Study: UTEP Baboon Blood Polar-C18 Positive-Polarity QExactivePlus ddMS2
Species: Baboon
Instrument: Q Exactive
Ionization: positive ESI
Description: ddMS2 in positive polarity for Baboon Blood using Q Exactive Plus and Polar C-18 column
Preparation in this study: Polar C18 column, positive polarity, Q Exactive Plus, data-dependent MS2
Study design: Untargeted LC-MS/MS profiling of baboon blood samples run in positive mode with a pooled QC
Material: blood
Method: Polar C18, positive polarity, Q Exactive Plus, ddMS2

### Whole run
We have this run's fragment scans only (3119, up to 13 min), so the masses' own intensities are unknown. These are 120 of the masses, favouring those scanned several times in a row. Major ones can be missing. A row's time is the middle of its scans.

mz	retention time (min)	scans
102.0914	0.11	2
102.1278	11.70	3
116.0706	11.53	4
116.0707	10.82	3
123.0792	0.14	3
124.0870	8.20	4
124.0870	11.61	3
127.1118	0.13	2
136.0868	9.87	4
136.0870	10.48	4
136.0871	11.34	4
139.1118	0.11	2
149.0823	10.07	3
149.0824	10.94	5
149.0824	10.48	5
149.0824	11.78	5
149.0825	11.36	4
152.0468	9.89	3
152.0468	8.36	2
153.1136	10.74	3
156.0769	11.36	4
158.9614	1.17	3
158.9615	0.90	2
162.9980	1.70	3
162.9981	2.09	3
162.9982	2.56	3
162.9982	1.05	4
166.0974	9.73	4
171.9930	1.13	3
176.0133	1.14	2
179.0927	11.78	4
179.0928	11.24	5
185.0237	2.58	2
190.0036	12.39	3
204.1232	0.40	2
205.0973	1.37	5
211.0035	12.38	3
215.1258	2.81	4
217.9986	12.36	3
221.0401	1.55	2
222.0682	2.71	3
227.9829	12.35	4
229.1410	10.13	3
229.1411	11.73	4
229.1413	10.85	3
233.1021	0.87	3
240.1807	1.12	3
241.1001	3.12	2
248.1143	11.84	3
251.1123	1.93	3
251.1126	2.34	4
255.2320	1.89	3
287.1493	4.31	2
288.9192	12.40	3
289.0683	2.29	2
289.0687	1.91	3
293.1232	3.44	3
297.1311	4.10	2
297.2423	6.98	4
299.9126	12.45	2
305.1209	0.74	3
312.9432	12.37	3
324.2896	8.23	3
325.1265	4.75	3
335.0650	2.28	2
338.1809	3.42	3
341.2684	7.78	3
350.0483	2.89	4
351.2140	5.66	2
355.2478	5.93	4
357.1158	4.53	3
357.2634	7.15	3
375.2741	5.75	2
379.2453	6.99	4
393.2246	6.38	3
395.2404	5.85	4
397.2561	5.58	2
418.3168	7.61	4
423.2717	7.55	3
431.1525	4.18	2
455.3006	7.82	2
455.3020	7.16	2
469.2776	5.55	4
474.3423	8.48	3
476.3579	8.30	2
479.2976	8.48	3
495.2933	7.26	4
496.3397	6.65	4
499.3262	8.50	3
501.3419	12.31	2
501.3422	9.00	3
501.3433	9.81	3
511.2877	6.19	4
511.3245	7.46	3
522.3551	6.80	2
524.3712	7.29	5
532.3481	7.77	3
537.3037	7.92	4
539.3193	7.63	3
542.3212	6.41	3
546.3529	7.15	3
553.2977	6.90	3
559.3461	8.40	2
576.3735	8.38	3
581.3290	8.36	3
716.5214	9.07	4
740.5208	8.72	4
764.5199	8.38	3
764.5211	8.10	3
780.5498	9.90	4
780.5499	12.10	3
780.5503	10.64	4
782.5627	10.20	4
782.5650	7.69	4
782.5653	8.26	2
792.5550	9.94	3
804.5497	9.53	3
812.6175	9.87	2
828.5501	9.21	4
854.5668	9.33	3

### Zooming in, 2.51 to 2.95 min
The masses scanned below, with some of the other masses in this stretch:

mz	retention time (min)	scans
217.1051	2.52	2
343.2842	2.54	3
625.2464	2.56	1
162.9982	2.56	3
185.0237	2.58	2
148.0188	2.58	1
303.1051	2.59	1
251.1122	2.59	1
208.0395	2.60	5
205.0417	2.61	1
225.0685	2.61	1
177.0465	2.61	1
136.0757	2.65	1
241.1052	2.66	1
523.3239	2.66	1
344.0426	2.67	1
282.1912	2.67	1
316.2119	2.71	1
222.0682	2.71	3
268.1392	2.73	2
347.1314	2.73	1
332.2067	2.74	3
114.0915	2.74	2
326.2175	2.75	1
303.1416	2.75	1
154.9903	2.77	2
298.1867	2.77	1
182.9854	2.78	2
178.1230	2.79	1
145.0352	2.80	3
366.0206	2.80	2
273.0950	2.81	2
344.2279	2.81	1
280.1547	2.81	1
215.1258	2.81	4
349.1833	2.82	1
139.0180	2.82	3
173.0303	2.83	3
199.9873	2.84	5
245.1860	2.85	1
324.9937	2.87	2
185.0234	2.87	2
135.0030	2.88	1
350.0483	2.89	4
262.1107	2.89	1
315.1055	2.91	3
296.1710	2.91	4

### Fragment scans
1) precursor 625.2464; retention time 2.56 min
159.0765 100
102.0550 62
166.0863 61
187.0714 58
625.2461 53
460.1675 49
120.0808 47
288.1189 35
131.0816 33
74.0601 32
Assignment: C26H37N6O12+; most likely C26H36N6O12 as [M+H]+. No structure assigned. Likely class: Polypeptides.
Ranked candidates for C26H36N6O12 [M+H]+:
- CC(O)C(N)C(=O)NCC(=O)NC(CCC(=O)O)C(=O)NCC(=O)NC(CC(=O)O)C(=O)NC(Cc1ccccc1)C(=O)O (in silico), p=17%
- something else, p=83%
Assigned peaks:
- m/z 74.0601 C3H8NO+
- m/z 102.0550 C4H8NO2+
- m/z 120.0808 C8H10N+
- m/z 131.0816 C5H11N2O2+
- m/z 159.0765 C6H11N2O3+
- m/z 166.0863 C9H12NO2+
- m/z 187.0714 C7H11N2O4+
- m/z 288.1189 C11H18N3O6+
- m/z 460.1675 C17H26N5O10+
- m/z 625.2461 precursor

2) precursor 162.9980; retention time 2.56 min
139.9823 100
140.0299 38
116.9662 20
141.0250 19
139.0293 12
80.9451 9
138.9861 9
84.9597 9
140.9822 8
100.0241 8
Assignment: Reads as inorganic or metal-containing ion.

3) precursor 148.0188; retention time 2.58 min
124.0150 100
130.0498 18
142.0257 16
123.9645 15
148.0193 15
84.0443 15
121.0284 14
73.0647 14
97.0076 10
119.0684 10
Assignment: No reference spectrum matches. No formula scored well.

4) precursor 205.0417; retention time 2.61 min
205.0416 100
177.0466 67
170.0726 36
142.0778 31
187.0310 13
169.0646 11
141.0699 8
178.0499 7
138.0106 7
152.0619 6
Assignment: Ion formula C12H10ClO+; adduct and structure open.
Ranked candidates for C12H9ClO [M+H]+:
- Clc1ccccc1C=Cc1ccco1 (in silico), p=6%
- 2-[(E)-2-(4-chlorophenyl)ethenyl]furan, Clc1ccc(C=Cc2ccco2)cc1, p=5%
- something else, p=89%
Assigned peaks:
- m/z 141.0699 C11H9+ (loss of CHClO)
- m/z 142.0778 C11H10+•
- m/z 169.0646 C12H9O+ (loss of HCl)
- m/z 170.0726 C12H10O+•
- m/z 177.0466 C11H10Cl+ (loss of CO)
- m/z 187.0310 C12H8Cl+ (loss of H2O)
- m/z 205.0416 precursor

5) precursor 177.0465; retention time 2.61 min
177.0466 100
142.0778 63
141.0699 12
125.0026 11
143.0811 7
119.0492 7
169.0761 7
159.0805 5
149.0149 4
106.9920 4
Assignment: Ion formula C11H10Cl+; adduct and structure open. May be an in-source fragment.
Assigned peaks:
- m/z 141.0699 C11H9+ (loss of HCl)
- m/z 142.0778 C11H10+•
- m/z 149.0149 C9H6Cl+ (loss of C2H4)
- m/z 177.0466 precursor

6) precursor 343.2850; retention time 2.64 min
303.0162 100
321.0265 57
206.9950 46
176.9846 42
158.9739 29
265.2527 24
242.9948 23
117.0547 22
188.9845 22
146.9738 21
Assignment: Best ion formula, uncertain: C20H39O4+. This scan alone may not settle the call. Some main peaks are unassigned, so the spectrum may be mixed.

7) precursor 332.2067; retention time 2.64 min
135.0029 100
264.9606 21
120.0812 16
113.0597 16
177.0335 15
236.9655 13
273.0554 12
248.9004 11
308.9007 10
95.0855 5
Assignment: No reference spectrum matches. No formula scored well. By mass alone: 120.0812 C8H10N+, 113.0597 C6H9O2+. Often a marker: 120.0812 (phenylalanine immonium); isomers are possible.

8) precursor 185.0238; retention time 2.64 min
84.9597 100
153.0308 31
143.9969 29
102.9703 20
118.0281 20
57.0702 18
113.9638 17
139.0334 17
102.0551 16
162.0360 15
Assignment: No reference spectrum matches. No formula scored well.

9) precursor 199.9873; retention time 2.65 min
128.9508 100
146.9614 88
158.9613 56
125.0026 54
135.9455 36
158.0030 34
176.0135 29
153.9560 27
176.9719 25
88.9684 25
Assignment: Probably not a sample metabolite as such: iron adduct ion, FeC5H8N2O3+.

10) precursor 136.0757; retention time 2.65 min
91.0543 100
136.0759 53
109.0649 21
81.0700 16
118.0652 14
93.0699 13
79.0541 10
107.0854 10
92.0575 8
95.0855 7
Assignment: Ion formula C8H10NO+; adduct and structure open.
Assigned peaks:
- m/z 79.0541 C6H7+ (loss of C2H3NO)
- m/z 81.0700 C6H9+ (loss of C2HNO)
- m/z 91.0543 C7H7+ (loss of CH3NO)
- m/z 93.0699 C7H9+ (loss of HNCO)
- m/z 109.0649 C7H9O+ (loss of HCN)
- m/z 118.0652 C8H8N+ (loss of H2O)
- m/z 136.0759 precursor

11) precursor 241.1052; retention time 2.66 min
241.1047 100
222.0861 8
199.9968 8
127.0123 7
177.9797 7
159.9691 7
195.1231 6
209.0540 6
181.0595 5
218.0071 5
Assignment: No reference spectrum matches. No formula scored well.

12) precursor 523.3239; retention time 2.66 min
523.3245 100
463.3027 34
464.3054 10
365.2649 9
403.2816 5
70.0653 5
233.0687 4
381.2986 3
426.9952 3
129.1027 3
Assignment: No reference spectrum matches. No formula scored well. Precursor loses C2H4O2 to 463.3027. By mass alone: 129.1027 C6H13N2O+, 70.0653 C4H8N+.

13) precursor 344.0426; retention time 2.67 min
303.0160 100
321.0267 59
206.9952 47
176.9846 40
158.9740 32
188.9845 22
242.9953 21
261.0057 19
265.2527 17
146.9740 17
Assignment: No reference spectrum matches. No formula scored well.

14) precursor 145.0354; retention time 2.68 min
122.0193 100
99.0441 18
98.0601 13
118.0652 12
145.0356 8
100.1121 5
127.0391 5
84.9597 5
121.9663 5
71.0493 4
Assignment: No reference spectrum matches. No formula scored well. By mass alone: 99.0441 C5H7O2+.

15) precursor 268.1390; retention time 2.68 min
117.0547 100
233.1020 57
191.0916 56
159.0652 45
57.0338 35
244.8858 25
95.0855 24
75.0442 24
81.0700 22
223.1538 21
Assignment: C10H22NO7+; most likely C10H18O7 as [M+NH4]+. No structure assigned.
Ranked candidates for C10H18O7 [M+NH4]+:
- CC(=O)OCC(CO)OC(CO)COC(C)=O, p=15%
- [3-(3-acetyloxy-2-hydroxypropoxy)-2-hydroxypropyl] acetate, CC(=O)OCC(O)COCC(O)COC(C)=O, p=5%
- CC(=O)OC(CO)COCC(CO)OC(C)=O, p=5%
- [3-(2-acetyloxy-3-hydroxypropoxy)-2-hydroxypropyl] acetate, CC(=O)OCC(O)COCC(CO)OC(C)=O, p=4%
- something else, p=71%
Assigned peaks:
- m/z 57.0338 C3H5O+
- m/z 75.0442 C3H7O2+
- m/z 81.0700 C6H9+
- m/z 95.0855 C7H11+
- m/z 117.0547 C5H9O3+
- m/z 159.0652 C7H11O4+
- m/z 191.0916 C8H15O5+ (loss of C2H7NO2)
- m/z 233.1020 C10H17O6+ (loss of H2O + NH3)

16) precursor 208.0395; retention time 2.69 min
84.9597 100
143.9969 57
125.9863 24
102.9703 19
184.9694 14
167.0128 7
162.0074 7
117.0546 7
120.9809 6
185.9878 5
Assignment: Reads as inorganic or metal-containing ion.

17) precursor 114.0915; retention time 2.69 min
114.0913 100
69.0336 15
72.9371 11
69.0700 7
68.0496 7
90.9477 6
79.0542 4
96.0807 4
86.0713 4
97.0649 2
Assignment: [M+H]+ of C6H11NO; best candidate, uncertain: Caprolactam, OC1=NCCCCC1.
Ranked candidates:
- Caprolactam, OC1=NCCCCC1 as [M+H]+, p=66%
- Aminocaproic acid, NCCCCCC(=O)O as [M+H-H2O]+, p=4%
- something else, p=30%
Assigned peaks:
- m/z 68.0496 C4H6N+ (loss of C2H6O)
- m/z 69.0336 C4H5O+ (loss of C2H7N)
- m/z 69.0700 C5H9+ (loss of CH3NO)
- m/z 79.0542 C6H7+ (loss of H2O + NH3)
- m/z 96.0807 C6H10N+ (loss of H2O)
- m/z 97.0649 C6H9O+ (loss of NH3)
- m/z 114.0913 precursor

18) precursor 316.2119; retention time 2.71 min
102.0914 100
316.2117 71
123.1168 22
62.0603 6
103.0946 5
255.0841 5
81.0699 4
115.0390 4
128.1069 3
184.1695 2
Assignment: C16H30NO5+; most likely C16H29NO5 as [M+H]+. No structure assigned. Likely class: Fatty Acyls.
Ranked candidates for C16H29NO5 [M+H]+:
- COC(=O)CCC(=O)OCCN1C(C)(C)CC(O)CC1(C)C, p=11%
- CC1(C)CC(OC(=O)CCCC(=O)O)CC(C)(C)N1CCO (in silico), p=3%
- COC(=O)CCC(=O)OC1CC(C)(C)N(CCO)C(C)(C)C1 (in silico), p=3%
- something else, p=83%
Assigned peaks:
- m/z 62.0603 C2H8NO+
- m/z 81.0699 C6H9+
- m/z 102.0914 C5H12NO+
- m/z 123.1168 C9H15+
- m/z 316.2117 precursor

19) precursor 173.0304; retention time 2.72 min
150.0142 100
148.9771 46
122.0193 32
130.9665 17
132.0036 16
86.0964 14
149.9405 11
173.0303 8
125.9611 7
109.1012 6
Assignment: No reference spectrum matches. No formula scored well.

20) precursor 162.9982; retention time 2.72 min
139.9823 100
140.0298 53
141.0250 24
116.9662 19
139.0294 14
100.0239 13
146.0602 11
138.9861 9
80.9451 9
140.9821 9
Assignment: Reads as inorganic or metal-containing ion.

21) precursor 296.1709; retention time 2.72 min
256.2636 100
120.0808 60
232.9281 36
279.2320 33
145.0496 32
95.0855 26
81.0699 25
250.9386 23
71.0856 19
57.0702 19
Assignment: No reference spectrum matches. No formula scored well. By mass alone: 95.0855 C7H11+, 81.0699 C6H9+, 71.0856 C5H11+, 57.0702 C4H9+.

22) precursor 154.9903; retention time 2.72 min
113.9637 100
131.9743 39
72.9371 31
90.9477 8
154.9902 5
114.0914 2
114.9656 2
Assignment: Reads as inorganic or metal-containing ion.

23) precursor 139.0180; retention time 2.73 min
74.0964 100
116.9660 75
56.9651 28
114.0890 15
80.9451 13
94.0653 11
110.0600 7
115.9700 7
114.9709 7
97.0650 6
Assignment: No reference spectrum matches. No formula scored well.

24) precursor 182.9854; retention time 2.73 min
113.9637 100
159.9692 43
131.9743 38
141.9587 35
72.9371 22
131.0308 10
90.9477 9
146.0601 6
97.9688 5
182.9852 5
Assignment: Reads as inorganic or metal-containing ion.

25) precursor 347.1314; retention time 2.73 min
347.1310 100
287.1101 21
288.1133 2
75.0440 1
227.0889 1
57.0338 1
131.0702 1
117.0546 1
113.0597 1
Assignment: C13H24NaO9+; most likely C13H24O9 as [M+Na]+. No structure assigned.
Assigned peaks:
- m/z 75.0440 C3H7O2+
- m/z 227.0889 C9H16NaO5+
- m/z 287.1101 C11H20NaO7+ (loss of C2H4O2)
- m/z 347.1310 precursor

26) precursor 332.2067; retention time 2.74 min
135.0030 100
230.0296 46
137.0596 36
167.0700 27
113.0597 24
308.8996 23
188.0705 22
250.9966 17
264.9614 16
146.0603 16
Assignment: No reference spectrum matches. No formula scored well. By mass alone: 113.0597 C6H9O2+.

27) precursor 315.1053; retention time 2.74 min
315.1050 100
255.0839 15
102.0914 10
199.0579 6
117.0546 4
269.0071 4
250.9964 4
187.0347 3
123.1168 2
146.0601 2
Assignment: C12H20NaO8+; most likely C12H20O8 as [M+Na]+. No structure assigned.
Assigned peaks:
- m/z 117.0546 C5H9O3+
- m/z 123.1168 C9H15+
- m/z 199.0579 C7H12NaO5+
- m/z 255.0839 C10H16NaO6+ (loss of C2H4O2)
- m/z 315.1050 precursor

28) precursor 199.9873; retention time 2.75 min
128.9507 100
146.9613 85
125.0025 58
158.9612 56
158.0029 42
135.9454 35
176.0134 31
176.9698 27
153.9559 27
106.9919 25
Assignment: Probably not a sample metabolite as such: iron adduct ion, FeC5H8N2O3+.

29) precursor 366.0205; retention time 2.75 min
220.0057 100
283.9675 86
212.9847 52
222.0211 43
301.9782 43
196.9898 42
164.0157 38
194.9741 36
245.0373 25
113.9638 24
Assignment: Probably not a sample metabolite as such: iron adduct ion, FeC13H16N3O4S+.

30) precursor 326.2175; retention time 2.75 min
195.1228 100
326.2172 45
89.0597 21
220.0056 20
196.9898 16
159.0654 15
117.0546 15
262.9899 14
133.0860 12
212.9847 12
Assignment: Ion formula C14H32NO7+; adduct and structure open. This ion alone may not settle the call.
Assigned peaks:
- m/z 89.0597 C4H9O2+
- m/z 117.0546 C5H9O3+
- m/z 133.0860 C6H13O3+
- m/z 159.0654 C7H11O4+
- m/z 195.1228 C8H19O5+
- m/z 326.2172 precursor

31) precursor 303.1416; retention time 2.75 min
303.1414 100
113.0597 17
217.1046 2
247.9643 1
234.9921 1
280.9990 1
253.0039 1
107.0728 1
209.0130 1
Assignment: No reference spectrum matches. Formula candidates: C18H23O2S+ 0.19; C12H24NaO7+ 0.13. By mass alone: 113.0597 C6H9O2+.

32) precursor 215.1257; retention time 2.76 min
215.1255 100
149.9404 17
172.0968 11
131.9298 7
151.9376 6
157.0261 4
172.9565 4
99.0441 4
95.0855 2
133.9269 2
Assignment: Best ion formula, uncertain: C9H20NaO4+. This spectrum alone may not be enough to confirm it.

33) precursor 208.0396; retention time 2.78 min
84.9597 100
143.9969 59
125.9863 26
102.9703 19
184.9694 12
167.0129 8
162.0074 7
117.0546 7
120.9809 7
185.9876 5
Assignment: Probably not a sample metabolite as such: calcium adduct ion, CaC7H10N3O2+.

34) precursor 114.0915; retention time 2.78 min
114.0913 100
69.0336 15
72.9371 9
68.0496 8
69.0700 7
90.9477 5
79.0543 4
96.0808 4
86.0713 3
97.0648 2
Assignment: [M+H]+ of C6H11NO; best candidate, uncertain: Caprolactam, OC1=NCCCCC1.
Ranked candidates:
- Caprolactam, OC1=NCCCCC1 as [M+H]+, p=66%
- Aminocaproic acid, NCCCCCC(=O)O as [M+H-H2O]+, p=4%
- something else, p=30%
Assigned peaks:
- m/z 68.0496 C4H6N+ (loss of C2H6O)
- m/z 69.0336 C4H5O+ (loss of C2H7N)
- m/z 69.0700 C5H9+ (loss of CH3NO)
- m/z 79.0543 C6H7+ (loss of H2O + NH3)
- m/z 96.0808 C6H10N+ (loss of H2O)
- m/z 97.0648 C6H9O+ (loss of NH3)
- m/z 114.0913 precursor

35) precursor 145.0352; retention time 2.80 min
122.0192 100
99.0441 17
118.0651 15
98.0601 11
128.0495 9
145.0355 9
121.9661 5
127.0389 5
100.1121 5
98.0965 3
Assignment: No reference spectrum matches. No formula scored well. By mass alone: 99.0441 C5H7O2+.

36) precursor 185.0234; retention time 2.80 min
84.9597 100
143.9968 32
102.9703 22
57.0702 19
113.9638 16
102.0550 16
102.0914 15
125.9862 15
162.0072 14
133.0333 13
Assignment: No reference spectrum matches. No formula scored well.

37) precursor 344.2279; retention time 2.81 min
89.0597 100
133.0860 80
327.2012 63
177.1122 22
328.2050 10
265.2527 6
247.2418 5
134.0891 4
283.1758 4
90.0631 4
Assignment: [M+NH4]+ of C14H30O8: heptaethylene glycol, OCCOCCOCCOCCOCCOCCOCCO. Likely class: Organooxygen compounds.
Ranked candidates for C14H30O8 [M+NH4]+:
- heptaethylene glycol, OCCOCCOCCOCCOCCOCCOCCO, p=94%
- something else, p=6%
Assigned peaks:
- m/z 89.0597 C4H9O2+
- m/z 133.0860 C6H13O3+
- m/z 177.1122 C8H17O4+
- m/z 283.1758 C12H27O7+ (loss of C2H7NO)
- m/z 327.2012 C14H31O8+ (loss of NH3)

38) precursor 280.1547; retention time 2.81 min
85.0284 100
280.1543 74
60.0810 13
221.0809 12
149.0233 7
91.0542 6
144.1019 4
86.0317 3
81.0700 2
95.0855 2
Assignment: Putatively Phenylacetyl-carnitine (C15H22NO4, [M]+): C[N+](C)(C)CC(CC(=O)O)OC(=O)Cc1ccccc1 No standard was run, so an isomer is possible.
Assigned peaks:
- m/z 60.0810 C3H10N+ protonated trimethylamine
- m/z 85.0284 C4H5O2+ acylcarnitine marker
- m/z 91.0542 C7H7+ benzyl/tropylium
- m/z 144.1019 C7H14NO2+
- m/z 221.0809 C12H13O4+ (loss of C3H9N)
- m/z 280.1543 precursor

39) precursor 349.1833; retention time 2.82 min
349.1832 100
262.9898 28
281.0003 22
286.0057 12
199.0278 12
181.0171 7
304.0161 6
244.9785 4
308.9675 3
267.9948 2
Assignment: Comes out with scan 37, and the two masses fit one molecule, C14H30O8, as [M+NH4]+ there and [M+Na]+ here. The ion is then C14H30NaO8+.

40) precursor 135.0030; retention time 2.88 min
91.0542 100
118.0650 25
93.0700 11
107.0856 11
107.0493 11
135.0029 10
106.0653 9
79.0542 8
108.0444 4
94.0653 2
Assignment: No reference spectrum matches. No formula scored well.

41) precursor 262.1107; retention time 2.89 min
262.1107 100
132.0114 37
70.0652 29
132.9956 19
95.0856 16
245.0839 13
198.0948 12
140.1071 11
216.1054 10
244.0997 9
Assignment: C11H20NO4S+; most likely C11H19NO4S as [M+H]+. No structure assigned. Likely class: Carboxylic acids and derivatives.
Ranked candidates for C11H19NO4S [M+H]+:
- O=C(O)CCCCCCC1NC(C(=O)O)CS1 (in silico), p=19%
- something else, p=81%
Assigned peaks:
- m/z 70.0652 C4H8N+
- m/z 95.0856 C7H11+
- m/z 132.0114 C4H6NO2S+
- m/z 132.9956 C4H5O3S+
- m/z 140.1071 C8H14NO+
- m/z 198.0948 C10H16NOS+ (loss of CH2O2 + H2O)
- m/z 216.1054 C10H18NO2S+ (loss of CH2O2)
- m/z 244.0997 C11H18NO3S+ (loss of H2O)
- m/z 245.0839 C11H17O4S+ (loss of NH3)
- m/z 262.1107 precursor

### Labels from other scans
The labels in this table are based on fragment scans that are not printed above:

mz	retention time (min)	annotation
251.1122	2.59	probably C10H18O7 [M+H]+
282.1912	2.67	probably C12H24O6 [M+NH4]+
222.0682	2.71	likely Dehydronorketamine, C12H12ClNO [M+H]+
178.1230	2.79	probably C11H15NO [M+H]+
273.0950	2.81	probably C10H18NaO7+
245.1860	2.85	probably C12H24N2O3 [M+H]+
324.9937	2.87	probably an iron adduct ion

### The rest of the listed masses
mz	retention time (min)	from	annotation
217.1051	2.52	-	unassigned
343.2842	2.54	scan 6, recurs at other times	tentatively C20H39O4+ (the spectrum may be mixed) (perhaps background, or a peak's tail)
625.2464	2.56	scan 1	probably C26H36N6O12 [M+H]+
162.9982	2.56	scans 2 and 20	probably an inorganic or metal-containing ion
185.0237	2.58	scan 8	unassigned
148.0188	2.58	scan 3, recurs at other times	unassigned (perhaps background, or a peak's tail)
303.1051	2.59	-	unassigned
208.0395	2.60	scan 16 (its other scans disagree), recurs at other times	probably an inorganic or metal-containing ion (perhaps background, or a peak's tail)
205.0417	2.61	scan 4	C12H10ClO+
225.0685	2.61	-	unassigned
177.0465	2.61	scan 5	probably C11H10Cl+
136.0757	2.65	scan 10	C8H10NO+
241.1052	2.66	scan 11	unassigned
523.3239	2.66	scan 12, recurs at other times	unassigned (perhaps background, or a peak's tail)
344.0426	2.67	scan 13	unassigned
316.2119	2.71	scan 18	probably C16H29NO5 [M+H]+
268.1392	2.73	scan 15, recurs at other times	probably C10H18O7 [M+NH4]+ (perhaps background, or a peak's tail)
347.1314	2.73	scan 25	probably C13H24O9 [M+Na]+
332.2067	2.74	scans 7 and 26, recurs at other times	unassigned (perhaps background, or a peak's tail)
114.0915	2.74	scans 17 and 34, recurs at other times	tentatively Caprolactam, C6H11NO [M+H]+, usually a lab contaminant (perhaps background, or a peak's tail)
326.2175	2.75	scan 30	probably C14H32NO7+
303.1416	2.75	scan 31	unassigned
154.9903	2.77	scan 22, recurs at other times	probably an inorganic or metal-containing ion (perhaps background, or a peak's tail)
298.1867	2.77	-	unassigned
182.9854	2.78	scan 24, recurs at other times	probably an inorganic or metal-containing ion (perhaps background, or a peak's tail)
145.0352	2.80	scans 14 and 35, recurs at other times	unassigned (perhaps background, or a peak's tail)
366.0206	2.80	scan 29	probably an iron adduct ion
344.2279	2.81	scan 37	heptaethylene glycol, C14H30O8 [M+NH4]+, usually a lab contaminant
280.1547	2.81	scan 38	putatively Phenylacetyl-carnitine, C15H22NO4 [M]+
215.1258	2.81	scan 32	tentatively C9H20NaO4+
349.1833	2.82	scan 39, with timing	probably [M+Na]+ of the molecule that gives 344.2279 (heptaethylene glycol), usually a lab contaminant
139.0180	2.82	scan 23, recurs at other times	unassigned (perhaps background, or a peak's tail)
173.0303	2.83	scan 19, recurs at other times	unassigned (perhaps background, or a peak's tail)
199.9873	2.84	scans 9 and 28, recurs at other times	probably an iron adduct ion (perhaps background, or a peak's tail)
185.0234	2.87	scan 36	unassigned
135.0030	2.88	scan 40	unassigned
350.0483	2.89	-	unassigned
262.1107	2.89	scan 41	probably C11H19NO4S [M+H]+
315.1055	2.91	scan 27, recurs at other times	probably C12H20O8 [M+Na]+ (perhaps background, or a peak's tail)
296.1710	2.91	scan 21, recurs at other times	unassigned (perhaps background, or a peak's tail)

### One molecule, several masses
- At 2.81 min, 2 masses probably come from one molecule, heptaethylene glycol (C14H30O8), usually a lab contaminant: 344.2279 [M+NH4]+ and 349.1833 [M+Na]+.